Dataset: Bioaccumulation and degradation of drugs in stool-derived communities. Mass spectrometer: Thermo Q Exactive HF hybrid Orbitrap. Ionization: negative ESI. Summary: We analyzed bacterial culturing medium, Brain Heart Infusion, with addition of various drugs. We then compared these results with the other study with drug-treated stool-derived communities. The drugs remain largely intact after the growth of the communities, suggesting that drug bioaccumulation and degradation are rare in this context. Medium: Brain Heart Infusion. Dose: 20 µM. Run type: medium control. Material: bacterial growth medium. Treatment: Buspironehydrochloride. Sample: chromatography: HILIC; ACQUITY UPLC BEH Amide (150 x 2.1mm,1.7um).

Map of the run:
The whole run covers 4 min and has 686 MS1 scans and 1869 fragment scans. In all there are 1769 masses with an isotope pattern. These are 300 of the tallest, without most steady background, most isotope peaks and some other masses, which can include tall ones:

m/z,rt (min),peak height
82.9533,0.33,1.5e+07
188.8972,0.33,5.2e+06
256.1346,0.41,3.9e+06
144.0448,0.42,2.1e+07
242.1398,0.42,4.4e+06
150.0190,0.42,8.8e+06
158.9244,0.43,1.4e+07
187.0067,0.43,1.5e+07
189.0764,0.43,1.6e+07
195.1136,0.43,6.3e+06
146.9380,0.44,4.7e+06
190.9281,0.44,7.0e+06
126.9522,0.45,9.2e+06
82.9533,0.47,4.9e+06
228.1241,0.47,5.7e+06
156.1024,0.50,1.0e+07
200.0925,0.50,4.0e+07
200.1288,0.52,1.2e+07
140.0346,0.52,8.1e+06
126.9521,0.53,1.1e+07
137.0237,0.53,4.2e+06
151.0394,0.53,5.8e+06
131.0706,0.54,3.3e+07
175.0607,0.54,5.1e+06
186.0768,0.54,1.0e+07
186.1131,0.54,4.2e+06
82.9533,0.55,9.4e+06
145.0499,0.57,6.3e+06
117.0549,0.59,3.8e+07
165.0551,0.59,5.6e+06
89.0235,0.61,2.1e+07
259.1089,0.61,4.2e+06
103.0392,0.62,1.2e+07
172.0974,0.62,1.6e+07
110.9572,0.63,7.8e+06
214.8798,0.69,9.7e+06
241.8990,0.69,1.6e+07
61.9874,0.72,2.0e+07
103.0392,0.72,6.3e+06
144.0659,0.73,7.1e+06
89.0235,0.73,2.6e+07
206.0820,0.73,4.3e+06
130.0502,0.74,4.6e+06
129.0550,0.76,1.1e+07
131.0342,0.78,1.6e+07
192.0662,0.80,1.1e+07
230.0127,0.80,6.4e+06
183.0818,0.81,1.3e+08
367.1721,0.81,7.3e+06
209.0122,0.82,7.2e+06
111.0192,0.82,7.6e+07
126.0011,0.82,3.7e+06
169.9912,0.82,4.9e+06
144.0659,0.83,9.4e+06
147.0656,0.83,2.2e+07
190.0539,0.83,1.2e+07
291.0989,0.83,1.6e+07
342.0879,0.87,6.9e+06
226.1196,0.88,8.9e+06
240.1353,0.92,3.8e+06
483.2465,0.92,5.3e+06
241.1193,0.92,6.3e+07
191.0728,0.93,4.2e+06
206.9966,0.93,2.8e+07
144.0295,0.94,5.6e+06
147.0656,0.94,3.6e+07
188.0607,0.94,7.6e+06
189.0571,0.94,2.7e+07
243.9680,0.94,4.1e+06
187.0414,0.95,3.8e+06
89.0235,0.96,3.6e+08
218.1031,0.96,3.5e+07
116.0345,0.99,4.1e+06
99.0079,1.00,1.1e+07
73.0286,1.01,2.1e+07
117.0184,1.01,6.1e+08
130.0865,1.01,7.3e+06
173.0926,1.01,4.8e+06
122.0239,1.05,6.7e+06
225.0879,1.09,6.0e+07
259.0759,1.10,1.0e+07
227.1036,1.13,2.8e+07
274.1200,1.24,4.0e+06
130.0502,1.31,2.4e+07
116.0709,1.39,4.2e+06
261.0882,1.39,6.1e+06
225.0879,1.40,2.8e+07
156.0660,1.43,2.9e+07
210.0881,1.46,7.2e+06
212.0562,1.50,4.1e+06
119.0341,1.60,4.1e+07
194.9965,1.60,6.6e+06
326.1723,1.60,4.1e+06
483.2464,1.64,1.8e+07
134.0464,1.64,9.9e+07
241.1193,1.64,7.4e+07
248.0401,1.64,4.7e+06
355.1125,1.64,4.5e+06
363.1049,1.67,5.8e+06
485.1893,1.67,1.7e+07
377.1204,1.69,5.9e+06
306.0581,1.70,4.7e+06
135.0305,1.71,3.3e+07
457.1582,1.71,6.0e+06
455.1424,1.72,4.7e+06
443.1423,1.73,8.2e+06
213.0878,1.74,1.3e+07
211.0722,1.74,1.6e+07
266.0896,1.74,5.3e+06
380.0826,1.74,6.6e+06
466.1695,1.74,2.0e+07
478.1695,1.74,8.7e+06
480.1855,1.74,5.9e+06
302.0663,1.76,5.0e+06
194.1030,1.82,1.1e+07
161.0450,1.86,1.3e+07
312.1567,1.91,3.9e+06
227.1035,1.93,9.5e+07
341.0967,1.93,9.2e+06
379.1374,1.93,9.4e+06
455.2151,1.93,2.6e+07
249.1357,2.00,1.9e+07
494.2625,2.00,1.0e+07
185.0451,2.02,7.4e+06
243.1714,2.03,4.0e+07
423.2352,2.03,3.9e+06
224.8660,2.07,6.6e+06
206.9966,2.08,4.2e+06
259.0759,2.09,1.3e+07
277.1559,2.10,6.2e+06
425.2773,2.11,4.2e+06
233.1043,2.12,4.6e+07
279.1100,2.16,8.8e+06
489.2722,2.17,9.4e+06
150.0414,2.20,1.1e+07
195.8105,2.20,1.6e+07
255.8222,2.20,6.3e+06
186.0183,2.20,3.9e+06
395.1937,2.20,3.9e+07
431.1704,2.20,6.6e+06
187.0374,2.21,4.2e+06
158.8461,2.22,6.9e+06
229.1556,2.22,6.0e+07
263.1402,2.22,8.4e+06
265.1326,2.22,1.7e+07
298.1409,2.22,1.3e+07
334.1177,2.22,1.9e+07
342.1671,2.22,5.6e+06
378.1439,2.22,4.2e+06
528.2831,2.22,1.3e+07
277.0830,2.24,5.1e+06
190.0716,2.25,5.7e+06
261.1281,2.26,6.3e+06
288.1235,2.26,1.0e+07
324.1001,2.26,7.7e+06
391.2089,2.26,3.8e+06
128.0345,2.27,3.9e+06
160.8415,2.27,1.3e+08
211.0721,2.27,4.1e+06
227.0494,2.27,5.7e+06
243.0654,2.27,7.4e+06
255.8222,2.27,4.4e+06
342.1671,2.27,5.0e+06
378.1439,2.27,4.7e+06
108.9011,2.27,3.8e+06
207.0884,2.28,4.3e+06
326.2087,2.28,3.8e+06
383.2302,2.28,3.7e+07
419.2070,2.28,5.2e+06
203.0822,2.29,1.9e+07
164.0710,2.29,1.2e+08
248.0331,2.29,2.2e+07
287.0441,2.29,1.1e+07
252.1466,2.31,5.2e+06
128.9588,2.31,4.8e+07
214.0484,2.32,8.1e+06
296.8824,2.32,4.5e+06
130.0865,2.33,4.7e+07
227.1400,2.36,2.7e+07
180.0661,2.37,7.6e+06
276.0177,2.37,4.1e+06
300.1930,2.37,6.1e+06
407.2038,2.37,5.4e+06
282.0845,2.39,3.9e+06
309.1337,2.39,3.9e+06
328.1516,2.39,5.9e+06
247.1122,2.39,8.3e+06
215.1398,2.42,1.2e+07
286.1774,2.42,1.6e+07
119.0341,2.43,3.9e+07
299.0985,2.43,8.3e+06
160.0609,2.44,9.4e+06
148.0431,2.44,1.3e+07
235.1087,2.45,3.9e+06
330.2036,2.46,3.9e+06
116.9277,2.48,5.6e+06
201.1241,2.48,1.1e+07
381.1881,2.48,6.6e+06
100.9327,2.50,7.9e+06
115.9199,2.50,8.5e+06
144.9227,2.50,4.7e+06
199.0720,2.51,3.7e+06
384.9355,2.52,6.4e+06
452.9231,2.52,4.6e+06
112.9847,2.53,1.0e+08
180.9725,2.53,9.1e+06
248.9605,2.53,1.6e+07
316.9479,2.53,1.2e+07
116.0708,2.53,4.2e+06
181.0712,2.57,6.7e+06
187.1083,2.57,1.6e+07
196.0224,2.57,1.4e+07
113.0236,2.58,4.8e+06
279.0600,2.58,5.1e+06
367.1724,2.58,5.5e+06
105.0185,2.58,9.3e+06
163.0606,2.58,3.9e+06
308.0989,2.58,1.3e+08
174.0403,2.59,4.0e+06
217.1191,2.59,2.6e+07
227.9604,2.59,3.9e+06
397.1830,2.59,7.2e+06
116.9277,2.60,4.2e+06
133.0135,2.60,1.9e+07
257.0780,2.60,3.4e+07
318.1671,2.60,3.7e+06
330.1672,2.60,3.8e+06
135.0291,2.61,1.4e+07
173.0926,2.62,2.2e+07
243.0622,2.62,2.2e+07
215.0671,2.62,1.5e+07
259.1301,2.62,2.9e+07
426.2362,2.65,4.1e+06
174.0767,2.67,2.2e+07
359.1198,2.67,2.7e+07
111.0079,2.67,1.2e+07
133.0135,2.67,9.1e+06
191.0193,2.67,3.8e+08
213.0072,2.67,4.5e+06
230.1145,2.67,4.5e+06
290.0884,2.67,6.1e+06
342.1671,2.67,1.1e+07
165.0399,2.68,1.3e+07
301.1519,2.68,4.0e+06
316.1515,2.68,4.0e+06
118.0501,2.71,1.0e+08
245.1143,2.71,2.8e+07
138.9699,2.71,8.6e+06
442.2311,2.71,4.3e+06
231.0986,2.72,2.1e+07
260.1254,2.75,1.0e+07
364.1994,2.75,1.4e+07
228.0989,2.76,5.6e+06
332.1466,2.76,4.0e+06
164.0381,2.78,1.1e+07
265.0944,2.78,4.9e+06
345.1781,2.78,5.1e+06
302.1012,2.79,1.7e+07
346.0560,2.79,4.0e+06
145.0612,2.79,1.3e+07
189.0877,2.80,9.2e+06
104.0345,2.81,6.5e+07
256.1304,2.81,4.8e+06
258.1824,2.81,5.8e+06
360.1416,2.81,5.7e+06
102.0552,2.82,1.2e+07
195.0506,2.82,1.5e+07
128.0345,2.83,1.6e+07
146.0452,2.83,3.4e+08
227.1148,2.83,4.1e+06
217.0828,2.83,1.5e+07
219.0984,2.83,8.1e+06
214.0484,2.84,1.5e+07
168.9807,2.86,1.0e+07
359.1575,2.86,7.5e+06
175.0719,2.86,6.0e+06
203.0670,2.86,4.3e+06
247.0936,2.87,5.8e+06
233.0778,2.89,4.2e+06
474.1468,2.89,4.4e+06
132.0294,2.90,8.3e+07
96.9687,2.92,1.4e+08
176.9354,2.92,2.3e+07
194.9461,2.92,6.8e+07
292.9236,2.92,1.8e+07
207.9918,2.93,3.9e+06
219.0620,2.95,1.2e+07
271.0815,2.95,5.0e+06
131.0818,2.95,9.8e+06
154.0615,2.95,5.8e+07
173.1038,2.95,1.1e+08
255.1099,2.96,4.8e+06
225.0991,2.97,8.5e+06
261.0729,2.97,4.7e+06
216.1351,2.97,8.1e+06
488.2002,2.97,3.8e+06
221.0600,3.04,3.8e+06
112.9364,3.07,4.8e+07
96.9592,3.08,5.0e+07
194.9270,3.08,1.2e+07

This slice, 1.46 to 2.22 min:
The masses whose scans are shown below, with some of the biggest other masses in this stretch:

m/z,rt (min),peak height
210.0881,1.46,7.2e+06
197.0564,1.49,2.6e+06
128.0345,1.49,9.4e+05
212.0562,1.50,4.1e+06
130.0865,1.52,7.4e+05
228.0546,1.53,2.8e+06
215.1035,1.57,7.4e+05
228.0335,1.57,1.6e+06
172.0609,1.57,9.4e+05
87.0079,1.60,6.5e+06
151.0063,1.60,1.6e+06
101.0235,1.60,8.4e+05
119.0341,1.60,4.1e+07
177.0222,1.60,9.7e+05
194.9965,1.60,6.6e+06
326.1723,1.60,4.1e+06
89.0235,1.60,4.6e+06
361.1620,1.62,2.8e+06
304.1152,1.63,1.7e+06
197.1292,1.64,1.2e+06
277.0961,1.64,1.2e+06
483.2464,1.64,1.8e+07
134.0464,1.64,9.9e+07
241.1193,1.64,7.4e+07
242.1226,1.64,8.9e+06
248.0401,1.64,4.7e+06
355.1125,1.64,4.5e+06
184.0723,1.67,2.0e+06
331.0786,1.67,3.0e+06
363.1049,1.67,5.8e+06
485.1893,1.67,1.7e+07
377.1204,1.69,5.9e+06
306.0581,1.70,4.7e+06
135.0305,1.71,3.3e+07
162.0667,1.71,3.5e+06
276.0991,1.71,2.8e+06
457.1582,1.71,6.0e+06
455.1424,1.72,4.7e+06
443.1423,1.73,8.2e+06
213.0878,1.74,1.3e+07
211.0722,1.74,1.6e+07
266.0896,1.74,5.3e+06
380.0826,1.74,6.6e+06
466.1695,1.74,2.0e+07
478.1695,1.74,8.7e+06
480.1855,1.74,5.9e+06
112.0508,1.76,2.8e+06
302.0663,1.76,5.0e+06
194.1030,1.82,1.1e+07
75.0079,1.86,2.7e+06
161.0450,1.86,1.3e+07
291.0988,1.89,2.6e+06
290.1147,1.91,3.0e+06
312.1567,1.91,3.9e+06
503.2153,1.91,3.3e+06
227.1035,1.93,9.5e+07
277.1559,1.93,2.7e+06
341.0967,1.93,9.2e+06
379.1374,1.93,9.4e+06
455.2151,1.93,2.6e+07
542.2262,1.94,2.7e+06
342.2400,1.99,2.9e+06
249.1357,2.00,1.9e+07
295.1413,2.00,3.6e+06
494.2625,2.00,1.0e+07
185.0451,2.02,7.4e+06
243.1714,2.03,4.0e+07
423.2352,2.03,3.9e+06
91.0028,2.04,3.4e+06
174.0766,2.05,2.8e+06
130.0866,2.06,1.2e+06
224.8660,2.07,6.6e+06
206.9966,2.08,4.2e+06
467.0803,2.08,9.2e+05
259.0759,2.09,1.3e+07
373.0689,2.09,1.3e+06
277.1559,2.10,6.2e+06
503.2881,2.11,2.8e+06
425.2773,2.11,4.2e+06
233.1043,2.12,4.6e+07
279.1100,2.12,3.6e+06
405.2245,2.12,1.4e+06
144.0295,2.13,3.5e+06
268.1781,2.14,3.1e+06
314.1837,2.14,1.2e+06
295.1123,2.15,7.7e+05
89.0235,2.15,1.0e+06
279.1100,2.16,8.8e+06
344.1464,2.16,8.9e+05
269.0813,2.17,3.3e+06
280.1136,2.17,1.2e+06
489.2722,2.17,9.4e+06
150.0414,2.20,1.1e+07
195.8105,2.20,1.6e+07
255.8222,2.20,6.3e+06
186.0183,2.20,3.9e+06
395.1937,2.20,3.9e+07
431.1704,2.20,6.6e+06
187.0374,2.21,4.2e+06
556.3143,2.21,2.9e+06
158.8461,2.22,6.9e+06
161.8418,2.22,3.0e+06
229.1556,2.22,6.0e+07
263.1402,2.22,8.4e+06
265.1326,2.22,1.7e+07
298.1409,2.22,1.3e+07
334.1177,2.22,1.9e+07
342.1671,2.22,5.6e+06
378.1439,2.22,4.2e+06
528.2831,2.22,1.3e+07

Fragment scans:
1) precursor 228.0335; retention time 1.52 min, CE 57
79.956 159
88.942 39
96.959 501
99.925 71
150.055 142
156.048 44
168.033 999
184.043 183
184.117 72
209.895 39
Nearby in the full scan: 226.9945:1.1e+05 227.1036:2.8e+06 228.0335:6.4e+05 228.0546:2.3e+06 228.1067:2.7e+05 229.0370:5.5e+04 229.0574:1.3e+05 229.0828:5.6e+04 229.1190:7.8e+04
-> Composition C9H10NO4S-; not identified further. A better scan would help confirm this. The spectrum may be mixed.

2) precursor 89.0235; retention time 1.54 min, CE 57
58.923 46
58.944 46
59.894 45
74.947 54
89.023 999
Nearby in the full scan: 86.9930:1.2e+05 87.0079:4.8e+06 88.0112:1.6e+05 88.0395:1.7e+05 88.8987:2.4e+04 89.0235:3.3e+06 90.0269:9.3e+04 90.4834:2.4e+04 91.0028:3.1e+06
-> Composition C3H5O3-; not identified further. A better scan would help confirm this.

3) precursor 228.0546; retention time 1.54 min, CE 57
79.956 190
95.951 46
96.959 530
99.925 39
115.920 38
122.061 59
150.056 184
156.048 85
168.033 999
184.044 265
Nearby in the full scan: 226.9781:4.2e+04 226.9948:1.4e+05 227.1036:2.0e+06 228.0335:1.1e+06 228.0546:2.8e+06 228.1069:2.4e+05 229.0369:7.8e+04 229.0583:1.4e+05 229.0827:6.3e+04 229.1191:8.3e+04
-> C6H14NO6S-; most likely C4H11NO4S as [M+CH3COO]-. No structure assigned. Confidence 0.73. Likely class: Organic sulfuric acids and derivatives.
Candidates for C4H11NO4S [M+CH3COO]-, with the chance of each:
[2-(dimethylamino)ethoxy]sulfonic acid, CN(C)CCOS(=O)(=O)O: 10%
(2-amino-2-methylpropyl) hydrogen sulfate, CC(C)(N)COS(=O)(=O)O: 4%
2-(ethylamino)ethyl hydrogen sulfate, CCNCCOS(=O)(=O)O: 3%
none of these: 83%
Peak assignments:
96.959: HO4S-
168.033: C4H10NO4S- (C2H4O2 lost)

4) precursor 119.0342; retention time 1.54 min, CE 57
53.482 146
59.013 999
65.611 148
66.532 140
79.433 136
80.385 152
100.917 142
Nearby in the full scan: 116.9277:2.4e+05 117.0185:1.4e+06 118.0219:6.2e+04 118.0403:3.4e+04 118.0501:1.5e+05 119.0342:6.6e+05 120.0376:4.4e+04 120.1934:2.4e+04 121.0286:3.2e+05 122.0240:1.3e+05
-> Composition C4H7O4-; not identified further. A better scan would help confirm this. Confidence 0.95.
Peak assignments:
59.013: C2H3O2- (C2H4O2 lost)

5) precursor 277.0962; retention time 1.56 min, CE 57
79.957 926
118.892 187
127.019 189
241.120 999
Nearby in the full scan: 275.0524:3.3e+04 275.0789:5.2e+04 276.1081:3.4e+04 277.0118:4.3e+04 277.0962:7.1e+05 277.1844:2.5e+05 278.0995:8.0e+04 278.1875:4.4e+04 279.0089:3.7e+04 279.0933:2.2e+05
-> C11H18ClN2O4-; most likely C11H18N2O4 as [M+Cl]-. No structure assigned. Confidence 0.87. Likely class: Carboxylic acids and derivatives. This ion alone may not settle the call.
Peak assignments:
241.120: C11H17N2O4- (HCl lost)

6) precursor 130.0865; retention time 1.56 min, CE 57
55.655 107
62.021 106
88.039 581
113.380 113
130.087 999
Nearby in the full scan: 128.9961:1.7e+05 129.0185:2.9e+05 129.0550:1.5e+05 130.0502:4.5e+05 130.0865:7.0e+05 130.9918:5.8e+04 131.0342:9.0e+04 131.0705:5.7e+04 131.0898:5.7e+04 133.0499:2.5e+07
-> C6H12NO2-; most likely C6H13NO2 as [M-H]-. No structure assigned. A better scan would help confirm this. Confidence 0.86.
Candidates for C6H13NO2 [M-H]-, with the chance of each:
Isoleucine, CCC(C)C(N)C(=O)O: 27%
none of these: 73%
Peak assignments:
88.039: C3H6NO2- (C3H6 lost)
130.087: precursor

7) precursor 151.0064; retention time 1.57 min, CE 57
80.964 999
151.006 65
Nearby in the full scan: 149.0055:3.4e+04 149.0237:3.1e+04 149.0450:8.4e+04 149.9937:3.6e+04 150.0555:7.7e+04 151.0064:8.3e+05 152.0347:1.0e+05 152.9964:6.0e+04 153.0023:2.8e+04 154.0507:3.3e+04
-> C4H7O4S-; most likely C4H8O4S as [M-H]-. No structure assigned. Confidence 0.89.
Candidates for C4H8O4S [M-H]-, with the chance of each:
3-oxobutane-1-sulfonic acid, CC(=O)CCS(=O)(=O)O: 10%
1-hydroxybut-2-ene-1-sulfonic acid, CC=CC(O)S(=O)(=O)O: 8%
C=C(CO)CS(=O)(=O)O (in silico): 7%
none of these: 75%
Peak assignments:
80.964: HO3S- (C4H6O lost)
151.006: precursor

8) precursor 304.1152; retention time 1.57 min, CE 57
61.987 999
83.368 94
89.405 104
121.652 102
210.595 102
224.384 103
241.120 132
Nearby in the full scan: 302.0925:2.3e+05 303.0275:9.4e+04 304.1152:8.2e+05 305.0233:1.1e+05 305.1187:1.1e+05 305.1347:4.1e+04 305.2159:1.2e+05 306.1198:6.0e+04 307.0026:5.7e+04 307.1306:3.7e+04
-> Elutes with scan 5, and together they fit one molecule, C11H18N2O4, as [M+Cl]- there and [M+NO3]- here. So this ion is probably C11H18N3O7-.

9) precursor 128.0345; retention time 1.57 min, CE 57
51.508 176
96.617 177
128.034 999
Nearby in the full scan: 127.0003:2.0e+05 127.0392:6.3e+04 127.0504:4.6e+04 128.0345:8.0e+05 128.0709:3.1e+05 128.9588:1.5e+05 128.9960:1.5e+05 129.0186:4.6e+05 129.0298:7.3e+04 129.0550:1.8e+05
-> Ion formula probably C5H6NO3-. A better scan would help confirm this.

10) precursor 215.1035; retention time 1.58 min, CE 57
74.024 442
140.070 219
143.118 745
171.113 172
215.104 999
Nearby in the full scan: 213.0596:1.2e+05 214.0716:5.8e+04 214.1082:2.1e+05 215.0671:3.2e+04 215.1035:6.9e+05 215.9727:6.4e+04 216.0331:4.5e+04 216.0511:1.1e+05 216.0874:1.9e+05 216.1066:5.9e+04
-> Composition C9H15N2O4-; not identified further. Confidence 1.00. Likely class: Carboxylic acids and derivatives.
Peak assignments:
74.024: C2H4NO2-
140.070: C7H10NO2- (C2H5NO2 lost)
143.118: C7H15N2O- (C2O3 lost)
171.113: C8H15N2O2- (CO2 lost)
215.104: precursor

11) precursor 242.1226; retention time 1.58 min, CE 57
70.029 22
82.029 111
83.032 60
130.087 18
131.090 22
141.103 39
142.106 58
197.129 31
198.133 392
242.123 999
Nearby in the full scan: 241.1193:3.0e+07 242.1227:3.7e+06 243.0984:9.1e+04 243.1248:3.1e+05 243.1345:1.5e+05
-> Composition C11H17N2O4-; not identified further. The selected precursor is its M+1 isotope peak.

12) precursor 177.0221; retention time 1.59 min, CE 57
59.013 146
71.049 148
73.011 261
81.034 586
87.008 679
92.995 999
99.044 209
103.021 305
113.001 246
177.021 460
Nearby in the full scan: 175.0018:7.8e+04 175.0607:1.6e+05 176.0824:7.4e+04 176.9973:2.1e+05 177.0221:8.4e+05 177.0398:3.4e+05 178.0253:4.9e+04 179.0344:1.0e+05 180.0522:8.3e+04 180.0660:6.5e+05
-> Ion formula probably C6H9O4S-. Confidence 0.57.
Peak assignments:
59.013: C2H3O2-
71.049: C4H7O-
73.011: C3H5S-
81.034: C5H5O- (CH4O3S lost)
87.008: C3H3O3- (C3H6OS lost)
99.044: C5H7O2- (CH2O2S lost)
103.021: C4H7OS- (C2H2O3 lost)
177.021: precursor

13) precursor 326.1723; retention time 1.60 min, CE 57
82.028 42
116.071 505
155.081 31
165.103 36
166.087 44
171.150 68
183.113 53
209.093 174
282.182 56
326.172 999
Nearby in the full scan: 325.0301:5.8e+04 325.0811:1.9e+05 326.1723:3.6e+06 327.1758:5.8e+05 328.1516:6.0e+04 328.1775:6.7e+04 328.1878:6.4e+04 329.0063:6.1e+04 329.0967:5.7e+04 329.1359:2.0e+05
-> Composition C15H24N3O5-; not identified further. Confidence 1.00.
Peak assignments:
82.028: C4H4NO-
116.071: C5H10NO2-
155.081: C7H11N2O2-
165.103: C9H13N2O-
166.087: C9H12NO2-
171.150: C9H19N2O-
183.113: C9H15N2O2-
209.093: C10H13N2O3-
282.182: C14H24N3O3- (CO2 lost)
326.172: precursor

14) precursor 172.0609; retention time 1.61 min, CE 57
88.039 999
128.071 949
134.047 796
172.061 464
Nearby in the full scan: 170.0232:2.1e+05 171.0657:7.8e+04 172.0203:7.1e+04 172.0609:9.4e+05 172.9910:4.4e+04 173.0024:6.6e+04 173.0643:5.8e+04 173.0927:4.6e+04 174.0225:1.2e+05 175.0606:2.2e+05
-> C7H10NO4-; most likely C7H11NO4 as [M-H]-. No structure assigned. Confidence 0.91. Likely class: Carboxylic acids and derivatives.
Candidates for C7H11NO4 [M-H]-, with the chance of each:
2-(2-oxobutanoylamino)propanoic acid, CCC(=O)C(=O)NC(C)C(=O)O: 18%
none of these: 82%
Peak assignments:
88.039: C3H6NO2- (C4H4O2 lost)
128.071: C6H10NO2- (CO2 lost)
134.047: C4H8NO4- (C3H2 lost)
172.061: precursor

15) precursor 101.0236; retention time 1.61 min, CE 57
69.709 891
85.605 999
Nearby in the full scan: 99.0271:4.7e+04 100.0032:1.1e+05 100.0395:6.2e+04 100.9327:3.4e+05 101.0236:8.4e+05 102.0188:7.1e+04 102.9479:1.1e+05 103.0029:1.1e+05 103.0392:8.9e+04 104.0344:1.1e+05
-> Ion formula probably C4H5O3-. This ion alone may not settle the call.

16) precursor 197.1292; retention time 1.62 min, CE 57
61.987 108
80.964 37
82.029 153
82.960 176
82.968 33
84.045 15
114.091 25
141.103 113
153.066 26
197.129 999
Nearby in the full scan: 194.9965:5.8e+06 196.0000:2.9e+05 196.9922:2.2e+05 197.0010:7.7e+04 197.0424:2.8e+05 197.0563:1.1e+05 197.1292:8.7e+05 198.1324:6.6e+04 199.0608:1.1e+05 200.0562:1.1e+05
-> Composition C10H17N2O2-; not identified further.

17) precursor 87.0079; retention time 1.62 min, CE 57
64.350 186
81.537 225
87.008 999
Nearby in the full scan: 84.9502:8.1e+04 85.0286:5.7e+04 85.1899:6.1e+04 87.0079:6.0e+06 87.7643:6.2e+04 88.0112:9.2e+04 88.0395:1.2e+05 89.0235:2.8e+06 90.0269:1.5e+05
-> Composition C3H3O3-; not identified further. Possibly formed in the source.

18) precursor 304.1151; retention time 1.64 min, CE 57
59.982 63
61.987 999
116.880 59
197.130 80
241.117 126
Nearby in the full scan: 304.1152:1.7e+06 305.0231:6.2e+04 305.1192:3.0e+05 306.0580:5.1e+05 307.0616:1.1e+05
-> Comes out with scan 5, and the two masses fit one molecule, C11H18N2O4, as [M+Cl]- there and [M+NO3]- here. The ion is then C11H18N3O7-.
Peak assignments:
197.130: C10H17N2O2-

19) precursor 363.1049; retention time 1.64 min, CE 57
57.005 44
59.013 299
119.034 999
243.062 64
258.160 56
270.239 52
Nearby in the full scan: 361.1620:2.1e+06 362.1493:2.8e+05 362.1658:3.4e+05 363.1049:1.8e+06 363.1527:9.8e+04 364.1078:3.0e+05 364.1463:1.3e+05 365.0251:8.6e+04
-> Tentative formulas, best first: C13H19N2O10- 0.35; C17H20ClN4OS- 0.27.

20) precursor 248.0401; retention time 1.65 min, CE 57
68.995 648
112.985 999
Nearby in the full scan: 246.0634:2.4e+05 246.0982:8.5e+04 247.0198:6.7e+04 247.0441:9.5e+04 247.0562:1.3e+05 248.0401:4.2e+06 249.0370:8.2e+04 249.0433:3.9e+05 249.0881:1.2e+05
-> [M+CF3COO]- of C5H5N5, probably Adenine, Nc1nc[nH]c2ncnc1-2. This ion alone may not settle the call. Confidence 0.88.
Peak assignments:
68.995: CF3-
112.985: C2F3O2-

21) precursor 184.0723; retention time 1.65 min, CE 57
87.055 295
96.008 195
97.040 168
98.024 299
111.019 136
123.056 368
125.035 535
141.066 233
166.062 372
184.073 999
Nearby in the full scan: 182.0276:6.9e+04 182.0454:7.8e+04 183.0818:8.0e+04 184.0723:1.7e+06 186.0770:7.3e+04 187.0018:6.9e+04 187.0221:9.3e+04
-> Tentatively 2-(5-methyl-3,6-dioxopiperazin-2-yl)acetamide, CC1NC(=O)C(CC(N)=O)NC1=O or a related isomer (C7H11N3O3, [M-H]-). Confidence 0.66. Likely class: Carboxylic acids and derivatives.
Peak assignments:
87.055: C3H7N2O- (C4H3NO2 lost)
96.008: C4H2NO2- (C3H8N2O lost)
97.040: C4H5N2O- (C3H5NO2 lost)
98.024: C4H4NO2- (C3H6N2O lost)
111.019: C4H3N2O2- (C3H7NO lost)
123.056: C6H7N2O- (CH3NO2 lost)
125.035: C5H5N2O2- (C2H5NO lost)
141.066: C6H9N2O2- (HNCO lost)
166.062: C7H8N3O2- (H2O lost)
184.073: precursor

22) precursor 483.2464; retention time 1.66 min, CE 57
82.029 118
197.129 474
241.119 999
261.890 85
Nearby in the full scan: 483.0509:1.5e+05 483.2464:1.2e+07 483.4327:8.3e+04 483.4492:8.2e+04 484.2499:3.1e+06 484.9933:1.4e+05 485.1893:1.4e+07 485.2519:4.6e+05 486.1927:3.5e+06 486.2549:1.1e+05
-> Elutes with scan 5, and the two masses fit one molecule, C11H18N2O4, as [M+Cl]- there and [2M-H]- here. So this ion is probably C22H35N4O8-.
Peak assignments:
82.029: C4H4NO-
197.129: C10H17N2O2-
241.119: C11H17N2O4-

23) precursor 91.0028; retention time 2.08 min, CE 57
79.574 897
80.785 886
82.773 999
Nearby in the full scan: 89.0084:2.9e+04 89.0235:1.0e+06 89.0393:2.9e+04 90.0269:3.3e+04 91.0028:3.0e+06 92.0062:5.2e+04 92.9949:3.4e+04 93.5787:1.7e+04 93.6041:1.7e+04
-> Likely inorganic or metal-containing ion. A better scan would help confirm this. Confidence 0.78.

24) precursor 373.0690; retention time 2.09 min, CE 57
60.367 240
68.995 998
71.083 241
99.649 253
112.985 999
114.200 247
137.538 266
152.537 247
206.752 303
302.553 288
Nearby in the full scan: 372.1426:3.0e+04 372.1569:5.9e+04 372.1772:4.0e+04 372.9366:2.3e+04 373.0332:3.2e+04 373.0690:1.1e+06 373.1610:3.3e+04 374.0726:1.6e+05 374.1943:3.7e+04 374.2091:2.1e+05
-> Composition C12H16F3N2O6S-; not identified further. This ion alone may not settle the call. Much of the strong signal is not assigned to this ion.

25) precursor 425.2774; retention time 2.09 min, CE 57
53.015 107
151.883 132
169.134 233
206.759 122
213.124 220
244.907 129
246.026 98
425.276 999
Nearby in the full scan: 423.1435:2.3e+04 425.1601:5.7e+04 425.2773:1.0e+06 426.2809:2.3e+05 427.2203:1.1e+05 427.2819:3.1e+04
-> C21H37N4O5-; most likely C21H38N4O5 as [M-H]-. No structure assigned. A better scan would help confirm this. Confidence 0.78.
Candidates for C21H38N4O5 [M-H]-, with the chance of each:
CC(C)CC(NC(=O)C(N)C(C)C)C(=O)N1CCCC1C(=O)NC(C(=O)O)C(C)C: 8%
CCC(C)C(NC(=O)C(N)C(C)C)C(=O)N1CCCC1C(=O)NC(C(=O)O)C(C)C (in silico): 3%
CC(C)CC(N)C(=O)NC(C(=O)N1CCCC1C(=O)NC(C(=O)O)C(C)C)C(C)C (in silico): 3%
none of these: 86%
Peak assignments:
53.015: C2HN2-
169.134: C9H17N2O-
213.124: C10H17N2O3-
425.276: precursor

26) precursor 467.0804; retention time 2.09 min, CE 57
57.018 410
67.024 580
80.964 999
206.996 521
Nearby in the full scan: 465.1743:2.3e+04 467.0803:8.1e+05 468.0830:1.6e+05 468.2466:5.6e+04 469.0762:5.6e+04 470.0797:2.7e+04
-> Likely inorganic or metal-containing ion. A better scan would help confirm this. Confidence 0.78.

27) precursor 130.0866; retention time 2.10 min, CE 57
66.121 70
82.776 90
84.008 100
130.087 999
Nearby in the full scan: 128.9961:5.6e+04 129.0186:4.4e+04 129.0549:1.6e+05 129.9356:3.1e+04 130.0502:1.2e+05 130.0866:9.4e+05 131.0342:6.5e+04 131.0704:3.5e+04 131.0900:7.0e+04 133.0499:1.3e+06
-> Ion formula probably C6H12NO2-. Possibly formed in the source.

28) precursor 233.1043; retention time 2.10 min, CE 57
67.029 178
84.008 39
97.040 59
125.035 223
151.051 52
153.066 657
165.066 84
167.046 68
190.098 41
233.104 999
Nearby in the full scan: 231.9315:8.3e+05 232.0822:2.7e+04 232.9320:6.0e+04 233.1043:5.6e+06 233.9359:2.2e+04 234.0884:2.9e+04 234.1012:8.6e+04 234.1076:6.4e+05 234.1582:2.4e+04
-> [M-H]-, C11H14N4O2, C1CC2C(=O)NC(Cc3cnc[nH]3)C(=O)N2C1, Cyclo(his-pro) [level 2]. Class: Organic acids and derivatives > Carboxylic acids and derivatives.
Peak assignments:
67.029: C3H3N2-
84.008: C3H2NO2-
97.040: C4H5N2O-
125.035: C5H5N2O2-
151.051: C7H7N2O2- (*C1NC(=O)C2CCCN2C1=O)
153.066: C7H9N2O2- (*C1NC(=O)C2CCCN2C1=O)
165.066: C8H9N2O2- (*CC1NC(=O)C2CCCN2C1=O)
190.098: C10H12N3O- (HNCO lost)
233.104: precursor

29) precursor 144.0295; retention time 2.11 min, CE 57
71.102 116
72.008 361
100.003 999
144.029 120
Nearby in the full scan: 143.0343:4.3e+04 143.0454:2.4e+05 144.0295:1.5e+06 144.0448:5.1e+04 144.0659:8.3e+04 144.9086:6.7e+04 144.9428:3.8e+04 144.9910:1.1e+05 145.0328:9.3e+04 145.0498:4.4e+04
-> C5H6NO4-; most likely C5H7NO4 as [M-H]-. No structure assigned. Confidence 0.79.
Peak assignments:
72.008: C2H2NO2- (C3H4O2 lost)
100.003: C3H2NO3- (C2H4O lost)
144.029: precursor

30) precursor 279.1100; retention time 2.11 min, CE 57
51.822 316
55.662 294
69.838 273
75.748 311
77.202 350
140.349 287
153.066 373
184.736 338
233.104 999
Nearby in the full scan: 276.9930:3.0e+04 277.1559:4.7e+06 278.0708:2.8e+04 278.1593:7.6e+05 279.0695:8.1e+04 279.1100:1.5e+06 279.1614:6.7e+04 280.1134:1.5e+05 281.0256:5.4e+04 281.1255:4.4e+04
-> Appears at about the same time as scan 28, and the two masses fit one molecule, C11H14N4O2, as [M-H]- there and [M+HCOO]- here. The ion is then C12H15N4O4-.

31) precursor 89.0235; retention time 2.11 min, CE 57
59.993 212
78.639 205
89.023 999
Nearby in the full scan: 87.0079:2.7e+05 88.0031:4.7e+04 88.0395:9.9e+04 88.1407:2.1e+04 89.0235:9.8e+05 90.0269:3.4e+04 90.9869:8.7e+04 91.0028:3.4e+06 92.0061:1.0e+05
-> Ion formula probably C3H5O3-. Possibly formed in the source.

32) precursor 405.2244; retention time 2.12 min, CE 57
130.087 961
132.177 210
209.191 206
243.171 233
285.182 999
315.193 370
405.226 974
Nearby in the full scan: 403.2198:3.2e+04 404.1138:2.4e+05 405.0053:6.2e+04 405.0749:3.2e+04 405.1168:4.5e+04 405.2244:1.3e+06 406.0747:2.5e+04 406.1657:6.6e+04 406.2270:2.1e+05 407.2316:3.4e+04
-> C18H33N2O8-; most likely C18H34N2O8 as [M-H]-. No structure assigned. Confidence 0.81.
Peak assignments:
130.087: C6H12NO2-
209.191: C14H25O-
243.171: C12H23N2O3-
285.182: C14H25N2O4-
315.193: C15H27N2O5- (C3H6O3 lost)
405.226: precursor

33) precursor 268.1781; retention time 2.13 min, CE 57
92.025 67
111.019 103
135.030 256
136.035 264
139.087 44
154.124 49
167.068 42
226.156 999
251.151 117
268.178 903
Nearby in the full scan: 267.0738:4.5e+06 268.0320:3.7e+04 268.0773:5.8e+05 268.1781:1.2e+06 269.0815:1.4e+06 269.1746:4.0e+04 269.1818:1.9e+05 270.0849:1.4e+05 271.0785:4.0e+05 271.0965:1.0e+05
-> C12H22N5O2-; most likely C12H23N5O2 as [M-H]-. No structure assigned. Confidence 0.74. Likely class: Carboxylic acids and derivatives.
Candidates for C12H23N5O2 [M-H]-, with the chance of each:
cyclo(L-Leu-Arg), CC(C)CC1NC(=O)C(CCCNC(=N)N)NC1=O: 31%
CCC(C)C1NC(=O)C(CCCNC(=N)N)NC1=O (in silico): 4%
none of these: 65%
Peak assignments:
92.025: C4H2N3-
111.019: C4H3N2O2-
135.030: C5H3N4O-
139.087: C7H11N2O-
154.124: C9H16NO-
226.156: C11H20N3O2- (CH2N2 lost)
251.151: C12H19N4O2- (NH3 lost)
268.178: precursor

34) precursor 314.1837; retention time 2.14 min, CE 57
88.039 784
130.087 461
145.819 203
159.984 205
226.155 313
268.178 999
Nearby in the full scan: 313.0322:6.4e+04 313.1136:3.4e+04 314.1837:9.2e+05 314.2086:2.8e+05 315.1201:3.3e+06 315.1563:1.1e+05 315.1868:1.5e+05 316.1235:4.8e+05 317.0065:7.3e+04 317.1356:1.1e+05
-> Elutes with scan 33, and the two masses fit one molecule, C12H23N5O2, as [M-H]- there and [M+HCOO]- here. That would make the ion C13H24N5O4-.
Peak assignments:
88.039: C3H6NO2-
130.087: C6H12NO2-
226.155: C11H20N3O2- (C2H4N2O2 lost)
268.178: C12H22N5O2- (CH2O2 lost)

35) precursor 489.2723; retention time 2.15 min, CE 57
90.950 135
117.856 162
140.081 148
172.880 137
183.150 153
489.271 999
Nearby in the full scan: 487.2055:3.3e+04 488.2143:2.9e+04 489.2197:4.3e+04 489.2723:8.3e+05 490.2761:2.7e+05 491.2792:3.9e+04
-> Ion formula probably C25H37N4O6-. A better scan would help confirm this.

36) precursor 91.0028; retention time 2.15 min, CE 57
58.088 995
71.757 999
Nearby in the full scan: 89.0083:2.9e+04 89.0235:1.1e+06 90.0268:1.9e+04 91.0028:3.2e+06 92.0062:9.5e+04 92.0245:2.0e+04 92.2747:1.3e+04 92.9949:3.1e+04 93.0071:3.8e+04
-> Likely inorganic or metal-containing ion. A better scan would help confirm this. Confidence 0.78.

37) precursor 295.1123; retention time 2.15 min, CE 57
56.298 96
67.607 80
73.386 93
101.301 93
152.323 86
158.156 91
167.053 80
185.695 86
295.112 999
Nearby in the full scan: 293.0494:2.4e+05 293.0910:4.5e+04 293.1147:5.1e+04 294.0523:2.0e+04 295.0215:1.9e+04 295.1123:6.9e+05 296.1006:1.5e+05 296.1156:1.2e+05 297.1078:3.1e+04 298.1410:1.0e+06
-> Ion formula probably C14H19N2O3S-. A better scan would help confirm this.

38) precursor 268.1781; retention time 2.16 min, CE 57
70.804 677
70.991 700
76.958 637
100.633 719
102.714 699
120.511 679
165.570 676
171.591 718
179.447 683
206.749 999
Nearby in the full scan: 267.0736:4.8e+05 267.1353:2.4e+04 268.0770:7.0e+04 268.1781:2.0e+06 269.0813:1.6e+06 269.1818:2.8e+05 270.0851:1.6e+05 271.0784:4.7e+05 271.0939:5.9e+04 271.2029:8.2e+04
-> Ion formula probably C12H22N5O2-. A better scan would help confirm this. Much of the strong signal is not assigned to this ion.

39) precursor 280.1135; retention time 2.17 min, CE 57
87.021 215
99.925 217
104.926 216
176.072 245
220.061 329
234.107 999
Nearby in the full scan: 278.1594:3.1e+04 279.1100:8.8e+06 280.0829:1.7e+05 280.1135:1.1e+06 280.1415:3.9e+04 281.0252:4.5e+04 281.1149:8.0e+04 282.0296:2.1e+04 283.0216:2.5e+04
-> Composition C12H15N4O4-; not identified further. The selected precursor is its M+1 isotope peak.

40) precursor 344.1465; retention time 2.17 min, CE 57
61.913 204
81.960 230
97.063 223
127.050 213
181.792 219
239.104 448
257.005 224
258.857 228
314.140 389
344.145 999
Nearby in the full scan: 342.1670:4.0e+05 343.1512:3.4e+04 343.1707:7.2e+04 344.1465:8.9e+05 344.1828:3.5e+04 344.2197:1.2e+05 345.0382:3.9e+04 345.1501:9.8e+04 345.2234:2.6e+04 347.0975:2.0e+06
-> Composition C14H22N3O7-; not identified further. This ion alone may not settle the call.

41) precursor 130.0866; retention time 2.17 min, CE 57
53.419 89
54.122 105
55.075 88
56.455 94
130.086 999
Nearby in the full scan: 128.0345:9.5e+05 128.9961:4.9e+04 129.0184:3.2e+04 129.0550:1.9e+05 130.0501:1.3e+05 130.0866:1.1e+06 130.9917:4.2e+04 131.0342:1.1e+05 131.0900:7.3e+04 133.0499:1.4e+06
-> Ion formula probably C6H12NO2-. A better scan would help confirm this.

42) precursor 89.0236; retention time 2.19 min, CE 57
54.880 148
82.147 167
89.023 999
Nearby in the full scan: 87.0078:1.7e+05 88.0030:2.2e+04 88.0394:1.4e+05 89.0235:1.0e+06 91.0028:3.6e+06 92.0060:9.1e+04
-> Composition C3H5O3-; not identified further. A better scan would help confirm this.

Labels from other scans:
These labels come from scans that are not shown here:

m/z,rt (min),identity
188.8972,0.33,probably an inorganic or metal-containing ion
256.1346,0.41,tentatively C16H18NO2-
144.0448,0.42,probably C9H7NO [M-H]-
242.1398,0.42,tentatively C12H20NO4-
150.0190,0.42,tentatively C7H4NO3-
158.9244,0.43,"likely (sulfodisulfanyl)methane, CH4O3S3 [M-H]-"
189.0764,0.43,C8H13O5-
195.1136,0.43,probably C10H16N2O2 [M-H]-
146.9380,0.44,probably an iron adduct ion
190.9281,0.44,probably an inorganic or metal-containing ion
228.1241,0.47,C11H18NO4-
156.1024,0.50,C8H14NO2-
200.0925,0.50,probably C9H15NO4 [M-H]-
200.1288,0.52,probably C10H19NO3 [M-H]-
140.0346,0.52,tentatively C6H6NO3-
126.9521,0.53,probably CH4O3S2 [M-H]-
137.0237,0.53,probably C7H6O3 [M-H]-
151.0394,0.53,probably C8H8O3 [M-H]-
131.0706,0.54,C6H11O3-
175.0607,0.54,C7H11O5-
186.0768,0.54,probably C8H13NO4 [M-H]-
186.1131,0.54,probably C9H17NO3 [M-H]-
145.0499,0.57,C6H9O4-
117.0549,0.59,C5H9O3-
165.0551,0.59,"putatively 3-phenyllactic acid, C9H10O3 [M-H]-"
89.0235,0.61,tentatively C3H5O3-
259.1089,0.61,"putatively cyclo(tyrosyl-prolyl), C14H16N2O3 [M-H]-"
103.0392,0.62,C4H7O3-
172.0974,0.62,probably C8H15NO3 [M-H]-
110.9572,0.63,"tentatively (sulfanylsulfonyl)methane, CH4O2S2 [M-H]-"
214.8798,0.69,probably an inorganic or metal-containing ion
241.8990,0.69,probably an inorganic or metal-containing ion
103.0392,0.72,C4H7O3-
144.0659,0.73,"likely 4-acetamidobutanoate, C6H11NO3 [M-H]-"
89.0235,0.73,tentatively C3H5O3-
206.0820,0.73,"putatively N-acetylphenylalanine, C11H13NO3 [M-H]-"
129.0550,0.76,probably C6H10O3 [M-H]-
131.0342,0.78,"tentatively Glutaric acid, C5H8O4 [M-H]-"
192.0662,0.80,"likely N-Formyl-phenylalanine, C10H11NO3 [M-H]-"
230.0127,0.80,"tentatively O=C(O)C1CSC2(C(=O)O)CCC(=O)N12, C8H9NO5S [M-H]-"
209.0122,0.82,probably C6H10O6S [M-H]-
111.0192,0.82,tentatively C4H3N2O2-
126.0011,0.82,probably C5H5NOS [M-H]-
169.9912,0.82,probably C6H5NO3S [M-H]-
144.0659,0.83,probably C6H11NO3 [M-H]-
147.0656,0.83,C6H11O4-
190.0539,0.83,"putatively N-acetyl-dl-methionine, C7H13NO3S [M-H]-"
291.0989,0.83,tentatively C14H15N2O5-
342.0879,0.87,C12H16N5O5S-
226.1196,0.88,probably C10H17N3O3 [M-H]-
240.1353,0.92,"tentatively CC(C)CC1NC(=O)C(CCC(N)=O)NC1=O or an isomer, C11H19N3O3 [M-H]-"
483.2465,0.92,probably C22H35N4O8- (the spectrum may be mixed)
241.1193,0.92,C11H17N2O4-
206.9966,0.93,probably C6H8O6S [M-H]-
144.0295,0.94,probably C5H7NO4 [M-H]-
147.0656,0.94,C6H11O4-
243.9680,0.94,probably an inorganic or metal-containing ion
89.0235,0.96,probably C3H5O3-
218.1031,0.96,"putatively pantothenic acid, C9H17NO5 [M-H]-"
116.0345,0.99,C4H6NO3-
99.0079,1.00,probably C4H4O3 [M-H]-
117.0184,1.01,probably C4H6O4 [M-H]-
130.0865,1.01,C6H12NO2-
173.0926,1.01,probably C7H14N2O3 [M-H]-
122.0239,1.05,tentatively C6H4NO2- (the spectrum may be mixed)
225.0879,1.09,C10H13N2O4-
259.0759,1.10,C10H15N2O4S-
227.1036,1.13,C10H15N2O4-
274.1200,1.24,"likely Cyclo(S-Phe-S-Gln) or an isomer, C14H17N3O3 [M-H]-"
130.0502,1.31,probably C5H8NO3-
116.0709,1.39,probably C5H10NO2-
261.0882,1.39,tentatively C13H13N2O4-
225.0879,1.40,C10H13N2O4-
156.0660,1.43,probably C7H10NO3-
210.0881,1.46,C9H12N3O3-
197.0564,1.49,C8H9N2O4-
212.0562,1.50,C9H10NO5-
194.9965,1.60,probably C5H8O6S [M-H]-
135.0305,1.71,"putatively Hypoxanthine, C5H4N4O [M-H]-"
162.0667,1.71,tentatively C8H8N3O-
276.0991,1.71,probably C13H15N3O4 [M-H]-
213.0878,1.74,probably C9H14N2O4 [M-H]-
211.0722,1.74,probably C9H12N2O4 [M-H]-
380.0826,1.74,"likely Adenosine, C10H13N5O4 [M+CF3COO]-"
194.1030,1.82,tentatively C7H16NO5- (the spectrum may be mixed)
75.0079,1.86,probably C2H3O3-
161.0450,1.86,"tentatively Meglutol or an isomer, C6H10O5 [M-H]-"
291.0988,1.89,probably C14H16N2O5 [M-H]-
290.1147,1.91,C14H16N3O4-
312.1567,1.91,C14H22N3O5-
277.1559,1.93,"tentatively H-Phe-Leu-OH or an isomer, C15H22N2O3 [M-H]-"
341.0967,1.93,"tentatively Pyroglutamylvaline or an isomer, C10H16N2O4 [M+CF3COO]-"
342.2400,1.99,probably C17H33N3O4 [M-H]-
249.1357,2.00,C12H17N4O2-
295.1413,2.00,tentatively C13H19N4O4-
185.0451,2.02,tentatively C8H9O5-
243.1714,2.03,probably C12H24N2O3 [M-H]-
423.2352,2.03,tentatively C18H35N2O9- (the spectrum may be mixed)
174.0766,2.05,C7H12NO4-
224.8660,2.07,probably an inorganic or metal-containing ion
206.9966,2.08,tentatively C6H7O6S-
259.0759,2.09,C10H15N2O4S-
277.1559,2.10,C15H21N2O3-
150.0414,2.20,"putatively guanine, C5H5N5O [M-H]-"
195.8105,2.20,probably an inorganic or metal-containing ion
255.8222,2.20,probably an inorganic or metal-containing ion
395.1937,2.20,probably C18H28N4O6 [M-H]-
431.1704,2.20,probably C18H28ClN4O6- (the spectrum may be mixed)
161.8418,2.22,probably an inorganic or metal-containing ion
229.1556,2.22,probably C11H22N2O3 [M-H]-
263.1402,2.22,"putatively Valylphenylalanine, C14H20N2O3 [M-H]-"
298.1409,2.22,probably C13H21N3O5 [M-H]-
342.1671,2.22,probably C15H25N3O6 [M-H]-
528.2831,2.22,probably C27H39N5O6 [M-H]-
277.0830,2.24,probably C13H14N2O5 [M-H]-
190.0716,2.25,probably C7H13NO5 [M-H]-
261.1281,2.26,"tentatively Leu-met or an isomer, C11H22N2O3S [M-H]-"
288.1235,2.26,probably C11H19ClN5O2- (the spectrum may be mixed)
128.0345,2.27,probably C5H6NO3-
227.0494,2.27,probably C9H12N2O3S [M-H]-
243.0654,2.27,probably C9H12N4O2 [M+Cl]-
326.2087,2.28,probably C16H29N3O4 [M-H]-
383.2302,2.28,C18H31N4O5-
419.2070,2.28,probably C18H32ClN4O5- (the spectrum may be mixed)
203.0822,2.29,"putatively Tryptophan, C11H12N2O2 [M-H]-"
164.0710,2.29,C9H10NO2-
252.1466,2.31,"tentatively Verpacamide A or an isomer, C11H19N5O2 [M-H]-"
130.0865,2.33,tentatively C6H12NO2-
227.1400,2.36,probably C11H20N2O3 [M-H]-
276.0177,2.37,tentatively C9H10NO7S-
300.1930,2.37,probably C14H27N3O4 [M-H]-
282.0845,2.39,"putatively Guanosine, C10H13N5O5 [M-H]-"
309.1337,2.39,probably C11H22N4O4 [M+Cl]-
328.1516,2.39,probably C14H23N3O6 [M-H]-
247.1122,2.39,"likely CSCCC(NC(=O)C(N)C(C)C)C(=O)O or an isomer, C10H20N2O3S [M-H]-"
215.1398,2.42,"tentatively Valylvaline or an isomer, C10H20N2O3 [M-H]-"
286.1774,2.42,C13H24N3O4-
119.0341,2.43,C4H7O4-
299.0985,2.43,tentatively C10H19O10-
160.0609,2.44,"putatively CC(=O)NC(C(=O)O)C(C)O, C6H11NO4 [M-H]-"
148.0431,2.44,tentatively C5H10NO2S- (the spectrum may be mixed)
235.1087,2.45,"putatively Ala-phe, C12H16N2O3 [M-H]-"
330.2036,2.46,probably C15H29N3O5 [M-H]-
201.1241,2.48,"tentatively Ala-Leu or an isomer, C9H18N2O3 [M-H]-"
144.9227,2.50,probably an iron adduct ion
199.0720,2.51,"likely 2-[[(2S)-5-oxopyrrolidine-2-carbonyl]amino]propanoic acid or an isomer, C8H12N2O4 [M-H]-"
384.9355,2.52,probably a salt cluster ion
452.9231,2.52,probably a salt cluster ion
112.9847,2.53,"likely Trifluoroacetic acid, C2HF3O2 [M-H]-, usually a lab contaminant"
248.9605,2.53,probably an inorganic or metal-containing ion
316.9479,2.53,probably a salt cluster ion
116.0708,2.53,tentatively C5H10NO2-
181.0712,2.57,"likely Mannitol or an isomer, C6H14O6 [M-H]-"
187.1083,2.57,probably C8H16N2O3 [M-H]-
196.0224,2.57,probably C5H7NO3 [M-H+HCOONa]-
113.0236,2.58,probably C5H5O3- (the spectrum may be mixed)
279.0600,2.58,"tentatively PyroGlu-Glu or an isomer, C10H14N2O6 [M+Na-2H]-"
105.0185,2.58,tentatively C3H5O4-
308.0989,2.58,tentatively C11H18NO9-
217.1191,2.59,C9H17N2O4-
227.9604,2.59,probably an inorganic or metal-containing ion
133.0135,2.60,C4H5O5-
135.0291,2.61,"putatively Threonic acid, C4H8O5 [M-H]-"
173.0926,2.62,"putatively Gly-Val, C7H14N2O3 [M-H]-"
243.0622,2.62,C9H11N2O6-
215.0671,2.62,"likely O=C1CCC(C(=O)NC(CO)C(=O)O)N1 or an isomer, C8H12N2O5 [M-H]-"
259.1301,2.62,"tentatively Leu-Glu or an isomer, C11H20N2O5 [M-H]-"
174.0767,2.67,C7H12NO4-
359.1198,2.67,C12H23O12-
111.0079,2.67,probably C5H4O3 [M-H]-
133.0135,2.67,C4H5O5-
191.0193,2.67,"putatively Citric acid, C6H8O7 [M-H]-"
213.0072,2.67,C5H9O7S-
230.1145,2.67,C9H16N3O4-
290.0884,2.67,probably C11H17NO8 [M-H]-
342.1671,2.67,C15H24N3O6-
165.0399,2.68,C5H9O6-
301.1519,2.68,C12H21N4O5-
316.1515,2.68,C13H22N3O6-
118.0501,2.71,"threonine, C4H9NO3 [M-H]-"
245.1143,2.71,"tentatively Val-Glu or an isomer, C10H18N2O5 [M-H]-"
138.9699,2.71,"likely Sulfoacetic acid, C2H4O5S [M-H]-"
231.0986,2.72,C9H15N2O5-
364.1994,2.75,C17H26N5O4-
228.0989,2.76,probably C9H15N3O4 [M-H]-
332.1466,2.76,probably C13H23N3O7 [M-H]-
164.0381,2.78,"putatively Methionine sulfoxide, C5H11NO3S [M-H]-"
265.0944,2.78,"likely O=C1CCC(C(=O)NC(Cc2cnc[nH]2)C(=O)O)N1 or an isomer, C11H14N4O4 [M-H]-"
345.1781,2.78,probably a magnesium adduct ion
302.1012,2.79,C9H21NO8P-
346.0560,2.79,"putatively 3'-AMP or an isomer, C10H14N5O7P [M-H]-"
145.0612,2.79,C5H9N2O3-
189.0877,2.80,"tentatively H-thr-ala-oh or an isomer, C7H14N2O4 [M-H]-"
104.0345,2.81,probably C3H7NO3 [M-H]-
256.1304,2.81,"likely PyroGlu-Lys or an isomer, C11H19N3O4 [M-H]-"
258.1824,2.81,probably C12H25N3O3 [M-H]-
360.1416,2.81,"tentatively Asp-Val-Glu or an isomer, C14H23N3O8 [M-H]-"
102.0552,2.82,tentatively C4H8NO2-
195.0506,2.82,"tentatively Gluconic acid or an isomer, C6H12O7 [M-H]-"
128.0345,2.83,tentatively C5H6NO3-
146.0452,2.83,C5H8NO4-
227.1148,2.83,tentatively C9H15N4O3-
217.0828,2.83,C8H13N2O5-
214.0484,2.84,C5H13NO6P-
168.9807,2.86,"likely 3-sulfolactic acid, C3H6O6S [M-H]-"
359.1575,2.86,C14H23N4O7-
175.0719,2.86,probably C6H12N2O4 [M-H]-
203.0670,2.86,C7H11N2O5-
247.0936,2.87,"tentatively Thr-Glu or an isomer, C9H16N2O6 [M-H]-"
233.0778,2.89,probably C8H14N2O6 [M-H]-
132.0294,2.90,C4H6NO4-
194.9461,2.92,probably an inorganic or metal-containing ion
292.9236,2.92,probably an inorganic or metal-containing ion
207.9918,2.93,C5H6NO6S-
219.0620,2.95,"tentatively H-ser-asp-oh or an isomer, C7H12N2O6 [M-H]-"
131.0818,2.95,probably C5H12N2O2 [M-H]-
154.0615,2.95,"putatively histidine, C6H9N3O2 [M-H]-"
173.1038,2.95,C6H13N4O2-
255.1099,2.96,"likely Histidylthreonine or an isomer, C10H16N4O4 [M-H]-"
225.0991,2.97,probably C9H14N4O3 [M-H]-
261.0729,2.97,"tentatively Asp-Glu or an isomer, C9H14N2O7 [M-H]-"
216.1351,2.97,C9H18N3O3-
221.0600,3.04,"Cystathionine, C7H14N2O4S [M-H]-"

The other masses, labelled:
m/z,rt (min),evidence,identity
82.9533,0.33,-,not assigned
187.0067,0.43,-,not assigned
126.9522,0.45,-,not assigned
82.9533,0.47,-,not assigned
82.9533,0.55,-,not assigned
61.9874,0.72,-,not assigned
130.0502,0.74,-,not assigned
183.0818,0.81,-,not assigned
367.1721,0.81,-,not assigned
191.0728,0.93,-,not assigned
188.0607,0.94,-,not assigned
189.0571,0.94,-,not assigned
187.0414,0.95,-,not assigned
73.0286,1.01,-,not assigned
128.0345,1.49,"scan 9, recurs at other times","tentatively C5H6NO3- (perhaps background, or a peak's tail)"
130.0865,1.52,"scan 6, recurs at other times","probably C6H13NO2 [M-H]- (perhaps background, or a peak's tail)"
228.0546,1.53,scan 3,probably C4H11NO4S [M+CH3COO]-
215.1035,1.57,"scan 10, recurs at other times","C9H15N2O4- (perhaps background, or a peak's tail)"
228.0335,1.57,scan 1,probably C9H10NO4S- (the spectrum may be mixed)
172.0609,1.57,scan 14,probably C7H11NO4 [M-H]-
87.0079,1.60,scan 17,probably C3H3O3-
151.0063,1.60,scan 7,probably C4H8O4S [M-H]-
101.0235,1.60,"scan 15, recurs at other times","tentatively C4H5O3- (perhaps background, or a peak's tail)"
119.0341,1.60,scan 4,probably C4H7O4-
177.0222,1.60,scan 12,tentatively C6H9O4S-
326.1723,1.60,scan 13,C15H24N3O5-
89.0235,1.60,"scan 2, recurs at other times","probably C3H5O3- (perhaps background, or a peak's tail)"
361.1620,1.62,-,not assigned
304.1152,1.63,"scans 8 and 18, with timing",probably [M+NO3]- of the molecule that gives 277.0961 (C11H18N2O4)
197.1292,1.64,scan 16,probably C10H17N2O2-
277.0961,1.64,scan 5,probably C11H18N2O4 [M+Cl]-
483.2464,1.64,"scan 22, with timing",probably [2M-H]- of the molecule that gives 277.0961 (C11H18N2O4)
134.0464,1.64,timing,probably [M-H]- of the molecule that gives 248.0401 (likely Adenine)
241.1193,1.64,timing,probably [M-H]- of the molecule that gives 277.0961 (C11H18N2O4)
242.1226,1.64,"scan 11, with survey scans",probably an isotope peak of 241.1193
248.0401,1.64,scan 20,"likely Adenine, C5H5N5 [M+CF3COO]-"
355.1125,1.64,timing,probably [M+CF3COO]- of the molecule that gives 277.0961 (C11H18N2O4)
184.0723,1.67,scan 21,"tentatively 2-(5-methyl-3,6-dioxopiperazin-2-yl)acetamide or an isomer, C7H11N3O3 [M-H]-"
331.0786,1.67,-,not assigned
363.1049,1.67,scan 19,not assigned
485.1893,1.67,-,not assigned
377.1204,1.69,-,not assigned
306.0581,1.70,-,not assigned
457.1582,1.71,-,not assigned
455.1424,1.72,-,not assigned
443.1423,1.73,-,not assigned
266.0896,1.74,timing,probably [M-H]- of the molecule that gives 380.0826 (likely Adenosine)
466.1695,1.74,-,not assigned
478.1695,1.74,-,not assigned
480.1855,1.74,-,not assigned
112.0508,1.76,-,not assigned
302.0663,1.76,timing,probably [M+Cl]- of the molecule that gives 380.0826 (likely Adenosine)
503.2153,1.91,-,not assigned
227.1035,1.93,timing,probably [M-H]- of the molecule that gives 341.0967 (tentatively Pyroglutamylvaline or an isomer)
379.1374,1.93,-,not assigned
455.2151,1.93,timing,probably [2M-H]- of the molecule that gives 341.0967 (tentatively Pyroglutamylvaline or an isomer)
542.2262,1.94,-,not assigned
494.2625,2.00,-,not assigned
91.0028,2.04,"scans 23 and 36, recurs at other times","probably an inorganic or metal-containing ion (perhaps background, or a peak's tail)"
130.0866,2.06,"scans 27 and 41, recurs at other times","tentatively C6H12NO2- (perhaps background, or a peak's tail)"
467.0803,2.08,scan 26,probably an inorganic or metal-containing ion
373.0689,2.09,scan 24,probably C12H16F3N2O6S- (the spectrum may be mixed)
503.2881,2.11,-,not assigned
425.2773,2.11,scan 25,probably C21H38N4O5 [M-H]-
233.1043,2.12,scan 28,"putatively Cyclo(his-pro), C11H14N4O2 [M-H]-"
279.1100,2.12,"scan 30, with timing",probably [M+HCOO]- of the molecule that gives 233.1043 (putatively Cyclo(his-pro))
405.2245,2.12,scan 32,probably C18H34N2O8 [M-H]-
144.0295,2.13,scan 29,probably C5H7NO4 [M-H]-
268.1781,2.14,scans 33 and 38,probably C12H23N5O2 [M-H]-
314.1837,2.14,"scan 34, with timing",probably [M+HCOO]- of the molecule that gives 268.1781 (C12H23N5O2)
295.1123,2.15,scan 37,tentatively C14H19N2O3S-
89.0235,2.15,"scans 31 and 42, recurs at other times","tentatively C3H5O3- (perhaps background, or a peak's tail)"
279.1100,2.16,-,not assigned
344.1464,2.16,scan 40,probably C14H22N3O7-
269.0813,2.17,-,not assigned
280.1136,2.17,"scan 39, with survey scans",probably an isotope peak of 279.1100
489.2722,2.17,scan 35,tentatively C25H37N4O6-
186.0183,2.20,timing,probably [M+Cl]- of the molecule that gives 150.0414 (putatively guanine)
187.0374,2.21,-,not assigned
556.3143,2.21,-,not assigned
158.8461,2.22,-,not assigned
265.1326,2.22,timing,probably [M+Cl]- of the molecule that gives 229.1556 (C11H22N2O3)
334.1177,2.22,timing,probably [M+Cl]- of the molecule that gives 298.1409 (C13H21N3O5)
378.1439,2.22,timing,probably [M+Cl]- of the molecule that gives 342.1671 (C15H25N3O6)
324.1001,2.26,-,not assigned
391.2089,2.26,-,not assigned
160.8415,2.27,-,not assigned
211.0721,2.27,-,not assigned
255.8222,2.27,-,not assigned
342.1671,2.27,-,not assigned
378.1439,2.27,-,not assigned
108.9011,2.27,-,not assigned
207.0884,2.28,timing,probably [M-H]- of the molecule that gives 243.0654 (C9H12N4O2)
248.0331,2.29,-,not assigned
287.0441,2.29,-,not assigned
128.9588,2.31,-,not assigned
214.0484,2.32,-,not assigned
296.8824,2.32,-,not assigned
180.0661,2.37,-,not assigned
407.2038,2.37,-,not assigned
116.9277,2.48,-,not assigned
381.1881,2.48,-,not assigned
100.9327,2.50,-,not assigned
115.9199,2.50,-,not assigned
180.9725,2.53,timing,"probably [M-H+HCOONa]- of the molecule that gives 112.9847 (likely Trifluoroacetic acid), usually a lab contaminant"
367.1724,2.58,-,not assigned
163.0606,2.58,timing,probably [M-H-H2O]- of the molecule that gives 181.0712 (likely Mannitol or an isomer)
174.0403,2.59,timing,probably [M+HCOO]- of the molecule that gives 196.0224 (C5H7NO3)
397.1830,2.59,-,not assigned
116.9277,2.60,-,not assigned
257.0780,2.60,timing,probably [M-H]- of the molecule that gives 279.0600 (tentatively PyroGlu-Glu or an isomer)
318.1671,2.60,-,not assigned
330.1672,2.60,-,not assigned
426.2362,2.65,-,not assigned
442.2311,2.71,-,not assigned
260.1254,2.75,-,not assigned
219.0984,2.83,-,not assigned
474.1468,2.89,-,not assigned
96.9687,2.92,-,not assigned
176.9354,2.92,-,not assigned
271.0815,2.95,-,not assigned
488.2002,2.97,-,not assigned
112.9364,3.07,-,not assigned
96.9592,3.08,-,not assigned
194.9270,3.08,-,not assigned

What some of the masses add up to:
- At 1.64 min, 5 masses probably come from one molecule, C11H18N2O4: 277.0961 [M+Cl]-, 241.1193 [M-H]-, 304.1152 [M+NO3]-, 355.1125 [M+CF3COO]- and 483.2464 [2M-H]-.
- At 1.64 min, 2 masses probably come from one molecule, likely Adenine (C5H5N5): 248.0401 [M+CF3COO]- and 134.0464 [M-H]-.
- At 1.74 min, 3 masses probably come from one molecule, likely Adenosine (C10H13N5O4): 380.0826 [M+CF3COO]-, 266.0896 [M-H]- and 302.0663 [M+Cl]-.
- At 1.93 min, 3 masses probably come from one molecule, tentatively Pyroglutamylvaline or an isomer (C10H16N2O4): 341.0967 [M+CF3COO]-, 227.1035 [M-H]- and 455.2151 [2M-H]-.
- At 2.12 min, 2 masses probably come from one molecule, putatively Cyclo(his-pro) (C11H14N4O2): 233.1043 [M-H]- and 279.1100 [M+HCOO]-.
- At 2.14 min, 2 masses probably come from one molecule, C12H23N5O2: 268.1781 [M-H]- and 314.1837 [M+HCOO]-.
- At 2.20 min, 2 masses probably come from one molecule, putatively guanine (C5H5N5O): 150.0414 [M-H]- and 186.0183 [M+Cl]-.
- At 2.22 min, 2 masses probably come from one molecule, C11H22N2O3: 229.1556 [M-H]- and 265.1326 [M+Cl]-.
- At 2.22 min, 2 masses probably come from one molecule, C13H21N3O5: 298.1409 [M-H]- and 334.1177 [M+Cl]-.
- At 2.22 min, 2 masses probably come from one molecule, C15H25N3O6: 342.1671 [M-H]- and 378.1439 [M+Cl]-.
- At 2.27 min, 2 masses probably come from one molecule, C9H12N4O2: 243.0654 [M+Cl]- and 207.0884 [M-H]-.
- At 2.53 min, 2 masses probably come from one molecule, likely Trifluoroacetic acid (C2HF3O2), usually a lab contaminant: 112.9847 [M-H]- and 180.9725 [M-H+HCOONa]-.
- At 2.57 min, 2 masses probably come from one molecule, likely Mannitol or an isomer (C6H14O6): 181.0712 [M-H]- and 163.0606 [M-H-H2O]-.
- At 2.57 min, 2 masses probably come from one molecule, C5H7NO3: 196.0224 [M-H+HCOONa]- and 174.0403 [M+HCOO]-.
- At 2.58 min, 2 masses probably come from one molecule, tentatively PyroGlu-Glu or an isomer (C10H14N2O6): 279.0600 [M+Na-2H]- and 257.0780 [M-H]-.